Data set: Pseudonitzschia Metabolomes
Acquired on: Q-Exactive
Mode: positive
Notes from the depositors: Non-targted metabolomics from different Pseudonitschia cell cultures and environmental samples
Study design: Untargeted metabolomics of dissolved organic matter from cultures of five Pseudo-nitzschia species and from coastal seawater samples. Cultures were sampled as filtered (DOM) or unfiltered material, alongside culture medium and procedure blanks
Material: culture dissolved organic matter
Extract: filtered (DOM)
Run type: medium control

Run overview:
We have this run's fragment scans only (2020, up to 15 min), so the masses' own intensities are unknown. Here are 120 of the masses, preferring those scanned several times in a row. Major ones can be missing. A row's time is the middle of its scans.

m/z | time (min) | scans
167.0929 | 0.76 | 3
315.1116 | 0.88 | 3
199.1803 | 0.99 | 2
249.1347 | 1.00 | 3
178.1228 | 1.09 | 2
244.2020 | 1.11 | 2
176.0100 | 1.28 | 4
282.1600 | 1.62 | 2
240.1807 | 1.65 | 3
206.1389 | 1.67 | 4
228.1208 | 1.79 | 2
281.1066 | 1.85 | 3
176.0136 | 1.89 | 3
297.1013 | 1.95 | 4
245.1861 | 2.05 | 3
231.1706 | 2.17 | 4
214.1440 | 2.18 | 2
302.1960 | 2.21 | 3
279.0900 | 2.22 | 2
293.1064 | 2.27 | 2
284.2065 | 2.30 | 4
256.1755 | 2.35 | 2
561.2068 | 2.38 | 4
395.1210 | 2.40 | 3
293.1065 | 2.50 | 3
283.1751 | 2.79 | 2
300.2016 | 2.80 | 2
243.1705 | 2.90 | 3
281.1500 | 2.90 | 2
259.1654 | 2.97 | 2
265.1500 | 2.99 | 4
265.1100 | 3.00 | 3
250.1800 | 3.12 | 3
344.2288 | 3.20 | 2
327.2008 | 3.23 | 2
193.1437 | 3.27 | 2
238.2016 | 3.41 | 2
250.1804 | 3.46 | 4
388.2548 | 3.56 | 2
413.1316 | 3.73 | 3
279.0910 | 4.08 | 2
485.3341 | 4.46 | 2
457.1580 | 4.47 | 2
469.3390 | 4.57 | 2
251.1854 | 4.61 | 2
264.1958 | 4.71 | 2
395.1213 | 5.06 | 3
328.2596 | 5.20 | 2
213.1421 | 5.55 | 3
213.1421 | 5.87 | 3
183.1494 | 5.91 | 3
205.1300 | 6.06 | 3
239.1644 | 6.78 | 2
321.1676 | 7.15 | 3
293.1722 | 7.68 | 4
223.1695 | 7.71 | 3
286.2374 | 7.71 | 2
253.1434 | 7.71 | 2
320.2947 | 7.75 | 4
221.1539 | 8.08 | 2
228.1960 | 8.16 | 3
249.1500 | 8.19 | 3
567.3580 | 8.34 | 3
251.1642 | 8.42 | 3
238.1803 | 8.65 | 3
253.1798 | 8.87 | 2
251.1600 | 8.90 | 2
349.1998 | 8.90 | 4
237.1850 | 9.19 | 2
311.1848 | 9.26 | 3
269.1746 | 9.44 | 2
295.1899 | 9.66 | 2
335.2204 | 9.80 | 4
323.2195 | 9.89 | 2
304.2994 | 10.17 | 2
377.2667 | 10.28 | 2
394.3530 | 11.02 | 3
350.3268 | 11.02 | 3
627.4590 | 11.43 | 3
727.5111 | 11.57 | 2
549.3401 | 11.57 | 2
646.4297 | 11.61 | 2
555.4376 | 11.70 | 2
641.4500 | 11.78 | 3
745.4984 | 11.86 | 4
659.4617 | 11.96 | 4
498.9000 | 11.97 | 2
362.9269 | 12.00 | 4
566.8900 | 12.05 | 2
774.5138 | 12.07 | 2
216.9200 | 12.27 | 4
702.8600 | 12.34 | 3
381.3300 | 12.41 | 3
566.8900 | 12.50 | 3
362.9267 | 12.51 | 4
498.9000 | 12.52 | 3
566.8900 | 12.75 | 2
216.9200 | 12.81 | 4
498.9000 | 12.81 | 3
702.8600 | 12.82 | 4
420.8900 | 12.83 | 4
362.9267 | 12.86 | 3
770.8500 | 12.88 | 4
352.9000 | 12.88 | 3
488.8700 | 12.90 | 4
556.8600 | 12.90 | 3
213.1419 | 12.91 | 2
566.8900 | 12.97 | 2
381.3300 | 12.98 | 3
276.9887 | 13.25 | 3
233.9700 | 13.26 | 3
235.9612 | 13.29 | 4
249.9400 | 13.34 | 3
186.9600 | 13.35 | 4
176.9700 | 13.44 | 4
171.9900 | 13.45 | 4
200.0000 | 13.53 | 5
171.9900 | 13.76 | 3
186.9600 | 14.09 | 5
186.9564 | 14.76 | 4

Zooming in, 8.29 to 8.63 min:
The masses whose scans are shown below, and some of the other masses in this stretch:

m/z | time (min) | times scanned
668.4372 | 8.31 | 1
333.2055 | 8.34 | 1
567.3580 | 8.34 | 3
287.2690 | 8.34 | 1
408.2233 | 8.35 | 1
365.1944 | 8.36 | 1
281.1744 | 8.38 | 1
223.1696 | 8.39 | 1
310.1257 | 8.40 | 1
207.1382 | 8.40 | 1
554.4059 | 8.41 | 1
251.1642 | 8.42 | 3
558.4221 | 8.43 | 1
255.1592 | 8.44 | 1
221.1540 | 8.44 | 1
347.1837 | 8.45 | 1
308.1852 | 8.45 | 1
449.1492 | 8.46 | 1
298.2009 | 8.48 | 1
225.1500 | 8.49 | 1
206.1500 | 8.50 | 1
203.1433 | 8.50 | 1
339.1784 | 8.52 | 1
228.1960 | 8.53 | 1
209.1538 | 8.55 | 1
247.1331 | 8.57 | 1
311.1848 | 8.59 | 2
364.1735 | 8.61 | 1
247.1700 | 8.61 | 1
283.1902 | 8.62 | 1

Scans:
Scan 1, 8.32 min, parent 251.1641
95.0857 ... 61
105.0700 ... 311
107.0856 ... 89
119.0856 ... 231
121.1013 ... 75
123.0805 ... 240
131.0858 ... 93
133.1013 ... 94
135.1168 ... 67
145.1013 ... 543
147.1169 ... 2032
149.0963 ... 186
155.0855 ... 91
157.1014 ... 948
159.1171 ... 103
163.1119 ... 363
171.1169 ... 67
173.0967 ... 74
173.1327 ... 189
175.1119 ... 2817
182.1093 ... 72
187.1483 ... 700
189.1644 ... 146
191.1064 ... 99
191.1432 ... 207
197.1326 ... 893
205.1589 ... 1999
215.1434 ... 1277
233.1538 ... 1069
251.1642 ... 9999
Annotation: Ion C15H23O3+, likely [M+H]+ of C15H22O3; structure open. Estimated probability 0.93.
Assigned peaks:
  251.1642 precursor
  233.1538 C15H21O2+ (loss of H2O)
  215.1434 C15H19O+ (loss of 2 H2O)
  205.1589 C14H21O+ (loss of CH2O2)
  197.1326 C15H17+ (loss of 3 H2O)
  191.1432 C13H19O+ (loss of C2H4O2)
  189.1644 C14H21+ (loss of CH2O3)
  187.1483 C14H19+ (loss of CH2O2 + H2O)
  175.1119 C12H15O+ (loss of C3H8O2)
  173.1327 C13H17+ (loss of C2H6O3)
  163.1119 C11H15O+ (loss of C4H8O2)
  157.1014 C12H13+
  149.0963 C10H13O+
  147.1169 C11H15+
  145.1013 C11H13+
  123.0805 C8H11O+
  119.0856 C9H11+
  105.0700 C8H9+

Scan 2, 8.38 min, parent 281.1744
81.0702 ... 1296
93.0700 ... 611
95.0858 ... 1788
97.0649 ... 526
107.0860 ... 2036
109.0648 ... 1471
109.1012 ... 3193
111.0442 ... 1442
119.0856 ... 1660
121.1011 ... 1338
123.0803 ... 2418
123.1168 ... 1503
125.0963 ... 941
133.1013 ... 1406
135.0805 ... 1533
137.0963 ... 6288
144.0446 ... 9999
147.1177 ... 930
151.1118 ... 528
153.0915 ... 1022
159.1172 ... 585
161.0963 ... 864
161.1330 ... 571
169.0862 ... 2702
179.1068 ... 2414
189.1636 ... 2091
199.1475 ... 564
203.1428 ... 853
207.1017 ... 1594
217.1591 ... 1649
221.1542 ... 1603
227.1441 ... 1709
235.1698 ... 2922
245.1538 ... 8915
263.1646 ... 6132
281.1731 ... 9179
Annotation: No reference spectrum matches. No formula scored well. Precursor loses H2O to 263.1646, 2 H2O to 245.1538, CH2O2 to 235.1698, CH2O2 + H2O to 217.1591. Low-mass fragments fit 161.1330 C12H17+, 159.1172 C12H15+, 153.0915 C9H13O2+, 151.1118 C10H15O+, 137.0963 C9H13O+, 135.0805 C9H11O+, 133.1013 C10H13+, 125.0963 C8H13O+, 123.1168 C9H15+, 123.0803 C8H11O+, 121.1011 C9H13+, 119.0856 C9H11+, 111.0442 C6H7O2+, 109.1012 C8H13+, 109.0648 C7H9O+, 107.0860 C8H11+, 97.0649 C6H9O+, 95.0858 C7H11+, 93.0700 C7H9+, 81.0702 C6H9+.

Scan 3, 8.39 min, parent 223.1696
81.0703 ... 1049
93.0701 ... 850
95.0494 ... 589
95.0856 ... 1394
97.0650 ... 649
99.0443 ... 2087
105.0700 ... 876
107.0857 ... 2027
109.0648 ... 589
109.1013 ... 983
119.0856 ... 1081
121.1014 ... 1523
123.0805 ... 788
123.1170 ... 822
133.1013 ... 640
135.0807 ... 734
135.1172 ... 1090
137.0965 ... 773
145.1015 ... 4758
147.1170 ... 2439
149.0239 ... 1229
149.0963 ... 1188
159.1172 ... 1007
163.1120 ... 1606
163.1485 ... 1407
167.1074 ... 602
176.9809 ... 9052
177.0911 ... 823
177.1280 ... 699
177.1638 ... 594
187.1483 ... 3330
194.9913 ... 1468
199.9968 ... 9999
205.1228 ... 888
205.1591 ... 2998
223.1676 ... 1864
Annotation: Composition C14H23O2+; not identified further. Estimated probability 0.98.
Assigned peaks:
  223.1676 precursor
  205.1591 C14H21O+ (loss of H2O)
  187.1483 C14H19+ (loss of 2 H2O)
  177.1638 C13H21+ (loss of CH2O2)
  177.1280 C12H17O+ (loss of C2H6O)
  167.1074 C10H15O2+ (loss of C4H8)
  163.1485 C12H19+ (loss of C2H4O2)
  163.1120 C11H15O+ (loss of C3H8O)
  159.1172 C12H15+
  149.0963 C10H13O+ (loss of C4H10O)
  147.1170 C11H15+ (loss of C3H8O2)
  145.1015 C11H13+
  137.0965 C9H13O+ (loss of C5H10O)
  135.1172 C10H15+ (loss of C4H8O2)
  135.0807 C9H11O+ (loss of C5H12O)
  133.1013 C10H13+ (loss of C4H10O2)
  123.1170 C9H15+
  123.0805 C8H11O+
  121.1014 C9H13+
  119.0856 C9H11+
  109.1013 C8H13+
  109.0648 C7H9O+
  107.0857 C8H11+
  105.0700 C8H9+
  99.0443 C5H7O2+
  97.0650 C6H9O+
  95.0856 C7H11+
  95.0494 C6H7O+
  93.0701 C7H9+
  81.0703 C6H9+

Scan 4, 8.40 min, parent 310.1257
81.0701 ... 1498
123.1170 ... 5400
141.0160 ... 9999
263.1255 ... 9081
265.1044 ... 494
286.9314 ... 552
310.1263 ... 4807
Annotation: Tentative composition C13H21NNaO6+. Estimated probability 0.62.
Assigned peaks:
  310.1263 precursor
  265.1044 C12H18NaO5+ (loss of CH3NO)
  141.0160 C4H6NaO4+
  123.1170 C9H15+
  81.0701 C6H9+

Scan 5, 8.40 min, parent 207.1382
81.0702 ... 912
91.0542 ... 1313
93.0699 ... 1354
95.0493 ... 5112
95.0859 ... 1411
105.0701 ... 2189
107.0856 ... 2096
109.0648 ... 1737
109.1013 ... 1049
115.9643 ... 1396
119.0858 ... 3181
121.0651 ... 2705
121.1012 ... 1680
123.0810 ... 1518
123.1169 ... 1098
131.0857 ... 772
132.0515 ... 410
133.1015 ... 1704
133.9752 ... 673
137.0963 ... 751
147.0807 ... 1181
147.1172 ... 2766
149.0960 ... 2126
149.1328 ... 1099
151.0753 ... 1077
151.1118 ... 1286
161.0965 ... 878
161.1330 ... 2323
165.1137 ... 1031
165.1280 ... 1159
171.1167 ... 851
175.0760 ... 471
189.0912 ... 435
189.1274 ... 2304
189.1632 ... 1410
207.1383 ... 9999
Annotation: Composition C13H19O2+; not identified further. Estimated probability 1.00.
Assigned peaks:
  207.1383 precursor
  189.1274 C13H17O+ (loss of H2O)
  171.1167 C13H15+ (loss of 2 H2O)
  165.1280 C11H17O+ (loss of C2H2O)
  161.1330 C12H17+ (loss of CH2O2)
  161.0965 C11H13O+ (loss of C2H6O)
  151.1118 C10H15O+ (loss of C3H4O)
  151.0753 C9H11O2+ (loss of C4H8)
  149.1328 C11H17+ (loss of C2H2O2)
  149.0960 C10H13O+ (loss of C3H6O)
  147.1172 C11H15+ (loss of C2H4O2)
  147.0807 C10H11O+ (loss of C3H8O)
  137.0963 C9H13O+ (loss of C4H6O)
  133.1015 C10H13+ (loss of C3H6O2)
  131.0857 C10H11+ (loss of C3H8O2)
  123.1169 C9H15+ (loss of C4H4O2)
  123.0810 C8H11O+ (loss of C5H8O)
  121.1012 C9H13+ (loss of C4H6O2)
  121.0651 C8H9O+ (loss of C5H10O)
  119.0858 C9H11+ (loss of C4H8O2)
  109.1013 C8H13+ (loss of C5H6O2)
  109.0648 C7H9O+ (loss of C6H10O)
  107.0856 C8H11+
  105.0701 C8H9+
  95.0859 C7H11+
  95.0493 C6H7O+
  93.0699 C7H9+
  91.0542 C7H7+
  81.0702 C6H9+

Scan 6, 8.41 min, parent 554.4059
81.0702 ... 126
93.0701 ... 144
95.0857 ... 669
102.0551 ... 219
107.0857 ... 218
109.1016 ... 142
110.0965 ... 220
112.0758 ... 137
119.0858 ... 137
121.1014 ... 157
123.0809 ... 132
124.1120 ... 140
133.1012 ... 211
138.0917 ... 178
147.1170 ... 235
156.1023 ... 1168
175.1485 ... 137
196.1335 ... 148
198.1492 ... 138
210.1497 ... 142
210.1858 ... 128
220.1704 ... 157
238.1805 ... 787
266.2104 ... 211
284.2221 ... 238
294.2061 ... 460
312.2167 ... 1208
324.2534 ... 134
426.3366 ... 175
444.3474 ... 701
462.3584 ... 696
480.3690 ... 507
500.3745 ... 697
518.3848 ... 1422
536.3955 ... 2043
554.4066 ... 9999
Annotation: Ion C31H56NO7+, likely [M+H]+ of C31H55NO7; structure open. Estimated probability 0.89.
Assigned peaks:
  554.4066 precursor
  536.3955 C31H54NO6+ (loss of H2O)
  518.3848 C31H52NO5+ (loss of 2 H2O)
  500.3745 C31H50NO4+ (loss of 3 H2O)
  480.3690 C28H50NO5+ (loss of C3H6O2)
  462.3584 C28H48NO4+ (loss of C3H8O3)
  444.3474 C28H46NO3+
  426.3366 C28H44NO2+
  324.2534 C19H34NO3+
  312.2167 C17H30NO4+
  294.2061 C17H28NO3+
  284.2221 C16H30NO3+
  238.1805 C14H24NO2+
  220.1704 C14H22NO+
  210.1858 C13H24NO+
  210.1497 C12H20NO2+
  198.1492 C11H20NO2+
  196.1335 C11H18NO2+
  175.1485 C13H19+
  156.1023 C8H14NO2+
  147.1170 C11H15+
  138.0917 C8H12NO+
  133.1012 C10H13+
  124.1120 C8H14N+
  123.0809 C8H11O+
  121.1014 C9H13+
  119.0858 C9H11+
  112.0758 C6H10NO+
  110.0965 C7H12N+
  109.1016 C8H13+
  107.0857 C8H11+
  102.0551 C4H8NO2+
  95.0857 C7H11+
  93.0701 C7H9+
  81.0702 C6H9+

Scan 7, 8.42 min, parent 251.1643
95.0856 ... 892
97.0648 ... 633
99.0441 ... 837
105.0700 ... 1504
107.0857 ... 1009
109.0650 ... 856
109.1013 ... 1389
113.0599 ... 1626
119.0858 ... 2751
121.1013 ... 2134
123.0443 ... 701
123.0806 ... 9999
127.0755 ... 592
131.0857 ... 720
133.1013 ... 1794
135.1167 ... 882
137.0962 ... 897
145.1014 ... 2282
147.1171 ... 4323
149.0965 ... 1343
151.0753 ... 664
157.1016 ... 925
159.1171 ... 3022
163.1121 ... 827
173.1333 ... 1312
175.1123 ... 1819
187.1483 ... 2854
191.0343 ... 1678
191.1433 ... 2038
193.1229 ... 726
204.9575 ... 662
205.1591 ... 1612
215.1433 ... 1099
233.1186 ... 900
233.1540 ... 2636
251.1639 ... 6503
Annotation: Ion C15H23O3+, likely [M+H]+ of C15H22O3; structure open. Estimated probability 0.83.
Assigned peaks:
  251.1639 precursor
  233.1540 C15H21O2+ (loss of H2O)
  215.1433 C15H19O+ (loss of 2 H2O)
  205.1591 C14H21O+ (loss of CH2O2)
  193.1229 C12H17O2+ (loss of C3H6O)
  191.1433 C13H19O+ (loss of C2H4O2)
  187.1483 C14H19+ (loss of CH2O2 + H2O)
  175.1123 C12H15O+ (loss of C3H8O2)
  173.1333 C13H17+ (loss of C2H6O3)
  163.1121 C11H15O+ (loss of C4H8O2)
  159.1171 C12H15+ (loss of C3H8O3)
  157.1016 C12H13+
  151.0753 C9H11O2+
  149.0965 C10H13O+
  147.1171 C11H15+
  145.1014 C11H13+
  137.0962 C9H13O+
  135.1167 C10H15+
  133.1013 C10H13+
  131.0857 C10H11+
  127.0755 C7H11O2+
  123.0806 C8H11O+
  123.0443 C7H7O2+
  121.1013 C9H13+
  119.0858 C9H11+
  113.0599 C6H9O2+
  109.1013 C8H13+
  109.0650 C7H9O+
  107.0857 C8H11+
  105.0700 C8H9+
  99.0441 C5H7O2+
  97.0648 C6H9O+
  95.0856 C7H11+

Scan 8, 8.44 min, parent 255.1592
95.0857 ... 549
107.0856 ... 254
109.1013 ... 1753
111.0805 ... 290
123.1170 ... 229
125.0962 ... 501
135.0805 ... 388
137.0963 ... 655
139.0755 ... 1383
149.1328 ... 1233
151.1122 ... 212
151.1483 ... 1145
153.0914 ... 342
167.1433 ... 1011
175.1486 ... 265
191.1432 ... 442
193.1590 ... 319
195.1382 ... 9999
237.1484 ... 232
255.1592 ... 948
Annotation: Composition C14H23O4+; not identified further. Estimated probability 0.99.
Assigned peaks:
  255.1592 precursor
  195.1382 C12H19O2+ (loss of C2H4O2)
  191.1432 C13H19O+ (loss of CH2O2 + H2O)
  167.1433 C11H19O+ (loss of C3H4O3)
  151.1483 C11H19+
  149.1328 C11H17+
  139.0755 C8H11O2+
  137.0963 C9H13O+
  125.0962 C8H13O+
  109.1013 C8H13+
  95.0857 C7H11+

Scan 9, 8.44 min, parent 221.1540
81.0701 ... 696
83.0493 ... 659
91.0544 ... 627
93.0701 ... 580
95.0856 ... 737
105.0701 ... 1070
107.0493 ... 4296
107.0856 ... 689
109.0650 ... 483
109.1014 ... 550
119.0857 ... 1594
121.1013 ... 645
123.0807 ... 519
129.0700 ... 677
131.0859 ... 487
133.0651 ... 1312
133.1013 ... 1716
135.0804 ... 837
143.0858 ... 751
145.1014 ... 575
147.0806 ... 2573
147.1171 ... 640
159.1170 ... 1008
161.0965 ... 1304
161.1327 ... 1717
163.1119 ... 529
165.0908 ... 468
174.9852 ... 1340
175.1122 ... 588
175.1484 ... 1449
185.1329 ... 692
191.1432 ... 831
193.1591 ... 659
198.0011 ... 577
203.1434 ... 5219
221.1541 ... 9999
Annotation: Composition C14H21O2+; not identified further. Estimated probability 1.00.
Assigned peaks:
  221.1541 precursor
  203.1434 C14H19O+ (loss of H2O)
  193.1591 C13H21O+ (loss of CO)
  191.1432 C13H19O+ (loss of CH2O)
  185.1329 C14H17+ (loss of 2 H2O)
  175.1484 C13H19+ (loss of CH2O2)
  175.1122 C12H15O+ (loss of C2H6O)
  165.0908 C10H13O2+ (loss of C4H8)
  163.1119 C11H15O+ (loss of C3H6O)
  161.1327 C12H17+ (loss of C2H4O2)
  161.0965 C11H13O+ (loss of C3H8O)
  159.1170 C12H15+ (loss of C2H6O2)
  147.1171 C11H15+ (loss of C3H6O2)
  147.0806 C10H11O+ (loss of C4H10O)
  145.1014 C11H13+ (loss of C3H8O2)
  143.0858 C11H11+
  135.0804 C9H11O+ (loss of C5H10O)
  133.1013 C10H13+ (loss of C4H8O2)
  133.0651 C9H9O+ (loss of C5H12O)
  131.0859 C10H11+ (loss of C4H10O2)
  123.0807 C8H11O+ (loss of C6H10O)
  121.1013 C9H13+
  119.0857 C9H11+
  109.1014 C8H13+
  109.0650 C7H9O+
  107.0856 C8H11+
  107.0493 C7H7O+
  105.0701 C8H9+
  95.0856 C7H11+
  93.0701 C7H9+
  91.0544 C7H7+
  83.0493 C5H7O+
  81.0701 C6H9+

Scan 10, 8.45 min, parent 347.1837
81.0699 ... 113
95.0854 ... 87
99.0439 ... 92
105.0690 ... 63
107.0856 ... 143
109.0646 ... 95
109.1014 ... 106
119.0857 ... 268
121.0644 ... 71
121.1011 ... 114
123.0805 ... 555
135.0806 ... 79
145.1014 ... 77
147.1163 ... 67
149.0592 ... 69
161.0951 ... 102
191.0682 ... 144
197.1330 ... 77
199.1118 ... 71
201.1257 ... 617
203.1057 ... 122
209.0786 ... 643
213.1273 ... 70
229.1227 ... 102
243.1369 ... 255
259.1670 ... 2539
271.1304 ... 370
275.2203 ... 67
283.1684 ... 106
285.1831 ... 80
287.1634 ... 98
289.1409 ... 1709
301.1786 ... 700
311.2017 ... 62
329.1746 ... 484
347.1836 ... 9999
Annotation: Ion C18H28NaO5+, likely [M+Na]+ of C18H28O5; structure open. Estimated probability 0.79.
Assigned peaks:
  347.1836 precursor
  301.1786 C17H26NaO3+ (loss of CH2O2)
  289.1409 C15H22NaO4+ (loss of C3H6O)
  271.1304 C15H20NaO3+ (loss of C3H8O2)
  259.1670 C15H24NaO2+ (loss of C3H4O3)
  229.1227 C15H17O2+
  209.0786 C9H14NaO4+
  201.1257 C12H18NaO+
  191.0682 C9H12NaO3+
  123.0805 C8H11O+
  121.1011 C9H13+
  119.0857 C9H11+
  109.1014 C8H13+
  107.0856 C8H11+
  81.0699 C6H9+

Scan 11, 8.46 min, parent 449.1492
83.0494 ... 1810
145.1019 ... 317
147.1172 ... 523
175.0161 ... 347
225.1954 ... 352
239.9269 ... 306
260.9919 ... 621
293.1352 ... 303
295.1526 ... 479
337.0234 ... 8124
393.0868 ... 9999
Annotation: [M+H]+ of C19H30O8P2; best candidate, uncertain: CC(C)(C)c1ccc(OP2(=O)OCC3(COP(=O)(O)OC3)CO2)c(C(C)(C)C)c1. Estimated probability 0.50.
Assigned peaks:
  393.0868 C15H23O8P2+ (loss of C4H8)
  337.0234 C11H15O8P2+
  260.9919 C5H11O8P2+
  147.1172 C11H15+
  83.0494 C5H7O+
Possible structures for C19H30O8P2 [M+H]+ (probability):
  CC(C)(C)c1ccc(OP2(=O)OCC3(COP(=O)(O)OC3)CO2)c(C(C)(C)C)c1: 50%
  other: 50%

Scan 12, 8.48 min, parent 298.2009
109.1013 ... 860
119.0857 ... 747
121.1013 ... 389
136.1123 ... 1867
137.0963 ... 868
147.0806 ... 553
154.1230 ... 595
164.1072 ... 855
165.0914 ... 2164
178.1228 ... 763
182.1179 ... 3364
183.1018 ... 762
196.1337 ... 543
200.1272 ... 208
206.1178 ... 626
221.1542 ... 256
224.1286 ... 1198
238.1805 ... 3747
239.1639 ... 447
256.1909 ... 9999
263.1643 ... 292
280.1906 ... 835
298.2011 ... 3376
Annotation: Tentative composition C16H28NO4+. Estimated probability 0.81.
Assigned peaks:
  298.2011 precursor
  280.1906 C16H26NO3+ (loss of H2O)
  256.1909 C14H26NO3+ (loss of C2H2O)
  239.1639 C14H23O3+ (loss of C2H5NO)
  238.1805 C14H24NO2+ (loss of C2H4O2)
  224.1286 C12H18NO3+ (loss of C4H10O)
  196.1337 C11H18NO2+
  183.1018 C10H15O3+
  182.1179 C10H16NO2+
  178.1228 C11H16NO+
  165.0914 C10H13O2+
  164.1072 C10H14NO+
  154.1230 C9H16NO+
  147.0806 C10H11O+
  137.0963 C9H13O+
  136.1123 C9H14N+
  119.0857 C9H11+
  109.1013 C8H13+

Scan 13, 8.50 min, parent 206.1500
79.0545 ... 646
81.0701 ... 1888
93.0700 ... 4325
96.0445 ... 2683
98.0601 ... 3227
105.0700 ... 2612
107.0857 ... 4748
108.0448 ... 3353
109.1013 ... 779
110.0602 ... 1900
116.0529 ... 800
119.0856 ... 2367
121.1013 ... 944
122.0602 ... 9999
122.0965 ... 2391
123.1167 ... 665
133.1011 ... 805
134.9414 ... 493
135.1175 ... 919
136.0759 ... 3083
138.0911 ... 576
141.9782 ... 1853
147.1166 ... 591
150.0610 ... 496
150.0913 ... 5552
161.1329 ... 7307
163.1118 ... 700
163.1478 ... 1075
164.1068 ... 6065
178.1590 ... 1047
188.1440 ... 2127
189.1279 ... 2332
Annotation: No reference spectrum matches. No formula scored well. Low-mass fragments fit 123.1167 C9H15+, 109.1013 C8H13+, 98.0601 C5H8NO+, 81.0701 C6H9+.

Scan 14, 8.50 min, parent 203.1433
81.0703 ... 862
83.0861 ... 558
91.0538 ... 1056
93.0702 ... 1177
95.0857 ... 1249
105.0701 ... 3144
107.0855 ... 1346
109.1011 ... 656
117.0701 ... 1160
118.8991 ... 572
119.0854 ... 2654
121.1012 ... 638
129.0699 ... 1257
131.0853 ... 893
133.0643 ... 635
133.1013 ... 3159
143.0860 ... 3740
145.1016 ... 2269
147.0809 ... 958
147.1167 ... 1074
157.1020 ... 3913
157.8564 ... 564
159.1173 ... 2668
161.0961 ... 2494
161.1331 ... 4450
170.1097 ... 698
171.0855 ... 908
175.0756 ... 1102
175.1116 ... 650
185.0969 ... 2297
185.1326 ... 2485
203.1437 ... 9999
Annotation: Composition C14H19O+; not identified further. Estimated probability 1.00.
Assigned peaks:
  203.1437 precursor
  185.1326 C14H17+ (loss of H2O)
  175.1116 C12H15O+ (loss of C2H4)
  170.1097 C13H14+•
  161.1331 C12H17+ (loss of C2H2O)
  161.0961 C11H13O+ (loss of C3H6)
  159.1173 C12H15+ (loss of C2H4O)
  157.1020 C12H13+ (loss of C2H6O)
  147.1167 C11H15+ (loss of C3H4O)
  147.0809 C10H11O+ (loss of C4H8)
  145.1016 C11H13+ (loss of C3H6O)
  143.0860 C11H11+ (loss of C3H8O)
  133.1013 C10H13+ (loss of C4H6O)
  133.0643 C9H9O+ (loss of C5H10)
  131.0853 C10H11+ (loss of C4H8O)
  129.0699 C10H9+ (loss of C4H10O)
  121.1012 C9H13+ (loss of C5H6O)
  119.0854 C9H11+ (loss of C5H8O)
  117.0701 C9H9+ (loss of C5H10O)
  109.1011 C8H13+ (loss of C6H6O)
  107.0855 C8H11+ (loss of C6H8O)
  105.0701 C8H9+ (loss of C6H10O)
  95.0857 C7H11+
  93.0702 C7H9+
  91.0538 C7H7+
  83.0861 C6H11+
  81.0703 C6H9+

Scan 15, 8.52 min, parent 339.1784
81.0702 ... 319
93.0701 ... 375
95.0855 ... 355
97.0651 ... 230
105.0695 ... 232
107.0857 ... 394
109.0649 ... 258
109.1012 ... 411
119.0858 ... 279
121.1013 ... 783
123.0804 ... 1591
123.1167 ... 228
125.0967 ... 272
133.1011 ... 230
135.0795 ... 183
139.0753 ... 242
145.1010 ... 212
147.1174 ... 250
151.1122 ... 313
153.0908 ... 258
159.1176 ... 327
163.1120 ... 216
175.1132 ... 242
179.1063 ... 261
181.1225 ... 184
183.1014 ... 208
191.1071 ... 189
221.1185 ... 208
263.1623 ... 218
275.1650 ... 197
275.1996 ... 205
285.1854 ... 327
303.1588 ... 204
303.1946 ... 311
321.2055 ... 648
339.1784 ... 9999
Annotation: Tentative composition C16H28NaO6+. Another ion of the same compound would help confirm this. Estimated probability 0.73.
Assigned peaks:
  339.1784 precursor
  263.1623 C14H24NaO3+ (loss of C2H4O3)
  221.1185 C13H17O3+
  183.1014 C10H15O3+
  181.1225 C11H17O2+
  179.1063 C11H15O2+
  163.1120 C11H15O+
  159.1176 C12H15+
  153.0908 C9H13O2+
  151.1122 C10H15O+
  147.1174 C11H15+
  145.1010 C11H13+
  139.0753 C8H11O2+
  133.1011 C10H13+
  125.0967 C8H13O+
  123.1167 C9H15+
  123.0804 C8H11O+
  121.1013 C9H13+
  119.0858 C9H11+
  109.1012 C8H13+
  109.0649 C7H9O+
  107.0857 C8H11+
  105.0695 C8H9+
  97.0651 C6H9O+
  95.0855 C7H11+
  93.0701 C7H9+
  81.0702 C6H9+

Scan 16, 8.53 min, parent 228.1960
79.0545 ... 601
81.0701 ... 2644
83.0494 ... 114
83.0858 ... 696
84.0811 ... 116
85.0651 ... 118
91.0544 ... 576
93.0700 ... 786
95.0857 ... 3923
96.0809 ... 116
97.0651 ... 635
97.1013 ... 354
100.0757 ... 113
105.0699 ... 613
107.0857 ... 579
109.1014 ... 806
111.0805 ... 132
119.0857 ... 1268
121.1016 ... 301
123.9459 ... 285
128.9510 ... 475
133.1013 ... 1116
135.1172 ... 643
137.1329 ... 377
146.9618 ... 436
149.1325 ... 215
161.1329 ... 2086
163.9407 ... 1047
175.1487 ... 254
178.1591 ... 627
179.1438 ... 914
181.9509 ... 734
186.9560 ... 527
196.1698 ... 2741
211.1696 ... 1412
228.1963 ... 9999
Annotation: Ion C13H26NO2+, likely [M+H]+ of C13H25NO2; structure open. Estimated probability 0.88.
Assigned peaks:
  228.1963 precursor
  211.1696 C13H23O2+ (loss of NH3)
  196.1698 C12H22NO+ (loss of CH4O)
  179.1438 C12H19O+
  178.1591 C12H20N+
  175.1487 C13H19+ (loss of 2 H2O + NH3)
  161.1329 C12H17+
  149.1325 C11H17+
  137.1329 C10H17+ (loss of C3H9NO2)
  135.1172 C10H15+
  133.1013 C10H13+
  121.1016 C9H13+
  119.0857 C9H11+
  109.1014 C8H13+
  107.0857 C8H11+
  105.0699 C8H9+
  97.1013 C7H13+
  97.0651 C6H9O+
  95.0857 C7H11+
  93.0700 C7H9+
  91.0544 C7H7+
  83.0858 C6H11+
  81.0701 C6H9+
  79.0545 C6H7+

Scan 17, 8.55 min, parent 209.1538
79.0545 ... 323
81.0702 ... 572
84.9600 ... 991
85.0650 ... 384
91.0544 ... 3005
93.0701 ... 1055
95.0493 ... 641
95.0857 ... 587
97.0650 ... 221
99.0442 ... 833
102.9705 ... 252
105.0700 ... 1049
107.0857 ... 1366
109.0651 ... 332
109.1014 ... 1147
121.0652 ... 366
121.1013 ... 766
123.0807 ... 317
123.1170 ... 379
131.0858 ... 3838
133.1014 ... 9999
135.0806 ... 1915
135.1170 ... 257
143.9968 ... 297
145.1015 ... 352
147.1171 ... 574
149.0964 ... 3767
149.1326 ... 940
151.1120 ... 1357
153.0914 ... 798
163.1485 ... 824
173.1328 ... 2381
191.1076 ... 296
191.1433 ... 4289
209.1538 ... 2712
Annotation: Composition C13H21O2+; not identified further. Estimated probability 1.00.
Assigned peaks:
  209.1538 precursor
  191.1433 C13H19O+ (loss of H2O)
  173.1328 C13H17+ (loss of 2 H2O)
  163.1485 C12H19+ (loss of CH2O2)
  153.0914 C9H13O2+ (loss of C4H8)
  151.1120 C10H15O+ (loss of C3H6O)
  149.1326 C11H17+ (loss of C2H4O2)
  149.0964 C10H13O+ (loss of C3H8O)
  147.1171 C11H15+ (loss of C2H6O2)
  135.0806 C9H11O+ (loss of C4H10O)
  133.1014 C10H13+ (loss of C3H8O2)
  131.0858 C10H11+
  121.1013 C9H13+ (loss of C4H8O2)
  109.1014 C8H13+
  107.0857 C8H11+
  105.0700 C8H9+
  99.0442 C5H7O2+
  95.0857 C7H11+
  95.0493 C6H7O+
  93.0701 C7H9+
  91.0544 C7H7+
  81.0702 C6H9+

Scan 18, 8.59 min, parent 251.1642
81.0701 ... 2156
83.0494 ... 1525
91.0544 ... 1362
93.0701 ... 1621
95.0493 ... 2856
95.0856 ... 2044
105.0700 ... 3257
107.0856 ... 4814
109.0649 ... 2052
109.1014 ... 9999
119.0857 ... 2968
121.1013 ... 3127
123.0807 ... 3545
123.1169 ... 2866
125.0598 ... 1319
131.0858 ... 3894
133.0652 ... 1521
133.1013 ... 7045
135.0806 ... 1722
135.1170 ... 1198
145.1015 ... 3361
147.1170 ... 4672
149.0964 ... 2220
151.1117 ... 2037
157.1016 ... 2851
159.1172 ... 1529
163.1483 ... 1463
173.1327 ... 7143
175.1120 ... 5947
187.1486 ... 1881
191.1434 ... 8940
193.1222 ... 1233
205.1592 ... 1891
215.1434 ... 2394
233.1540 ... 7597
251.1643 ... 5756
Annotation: Composition C15H23O3+; not identified further. Estimated probability 1.00.
Assigned peaks:
  251.1643 precursor
  233.1540 C15H21O2+ (loss of H2O)
  215.1434 C15H19O+ (loss of 2 H2O)
  205.1592 C14H21O+ (loss of CH2O2)
  193.1222 C12H17O2+ (loss of C3H6O)
  191.1434 C13H19O+ (loss of C2H4O2)
  187.1486 C14H19+ (loss of CH2O2 + H2O)
  175.1120 C12H15O+ (loss of C3H8O2)
  173.1327 C13H17+ (loss of C2H6O3)
  163.1483 C12H19+ (loss of C3H4O3)
  159.1172 C12H15+ (loss of C3H8O3)
  157.1016 C12H13+
  151.1117 C10H15O+
  149.0964 C10H13O+
  147.1170 C11H15+
  145.1015 C11H13+
  135.1170 C10H15+
  135.0806 C9H11O+
  133.1013 C10H13+
  133.0652 C9H9O+
  131.0858 C10H11+
  125.0598 C7H9O2+
  123.1169 C9H15+
  123.0807 C8H11O+
  121.1013 C9H13+
  119.0857 C9H11+
  109.1014 C8H13+
  109.0649 C7H9O+
  107.0856 C8H11+
  105.0700 C8H9+
  95.0856 C7H11+
  95.0493 C6H7O+
  93.0701 C7H9+
  91.0544 C7H7+
  83.0494 C5H7O+
  81.0701 C6H9+

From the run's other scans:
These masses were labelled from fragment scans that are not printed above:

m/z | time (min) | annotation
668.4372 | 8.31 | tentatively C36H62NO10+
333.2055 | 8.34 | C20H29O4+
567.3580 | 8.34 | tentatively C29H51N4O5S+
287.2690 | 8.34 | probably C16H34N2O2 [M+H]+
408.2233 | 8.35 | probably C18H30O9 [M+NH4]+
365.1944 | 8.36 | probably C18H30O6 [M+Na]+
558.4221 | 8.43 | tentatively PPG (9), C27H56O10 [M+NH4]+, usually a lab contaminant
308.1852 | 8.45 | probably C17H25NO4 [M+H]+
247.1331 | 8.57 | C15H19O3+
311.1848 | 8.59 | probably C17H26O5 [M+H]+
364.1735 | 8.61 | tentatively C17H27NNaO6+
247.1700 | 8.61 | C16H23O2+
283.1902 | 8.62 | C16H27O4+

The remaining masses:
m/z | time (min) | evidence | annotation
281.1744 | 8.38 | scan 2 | no label
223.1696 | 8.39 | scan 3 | C14H23O2+
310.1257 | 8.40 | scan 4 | tentatively C13H21NNaO6+
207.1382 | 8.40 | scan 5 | C13H19O2+
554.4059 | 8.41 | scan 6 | probably C31H55NO7 [M+H]+
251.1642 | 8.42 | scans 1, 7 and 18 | probably C15H22O3 [M+H]+
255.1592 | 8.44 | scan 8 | C14H23O4+
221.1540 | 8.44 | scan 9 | C14H21O2+
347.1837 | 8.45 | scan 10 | probably C18H28O5 [M+Na]+
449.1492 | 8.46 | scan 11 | tentatively CC(C)(C)c1ccc(OP2(=O)OCC3(COP(=O)(O)OC3)CO2)c(C(C)(C)C)c1, C19H30O8P2 [M+H]+, usually a lab contaminant
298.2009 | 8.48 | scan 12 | tentatively C16H28NO4+
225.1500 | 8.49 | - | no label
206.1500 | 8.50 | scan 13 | no label
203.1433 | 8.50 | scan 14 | C14H19O+
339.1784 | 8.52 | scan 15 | tentatively C16H28NaO6+
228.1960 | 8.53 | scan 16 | probably C13H25NO2 [M+H]+
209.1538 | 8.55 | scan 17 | C13H21O2+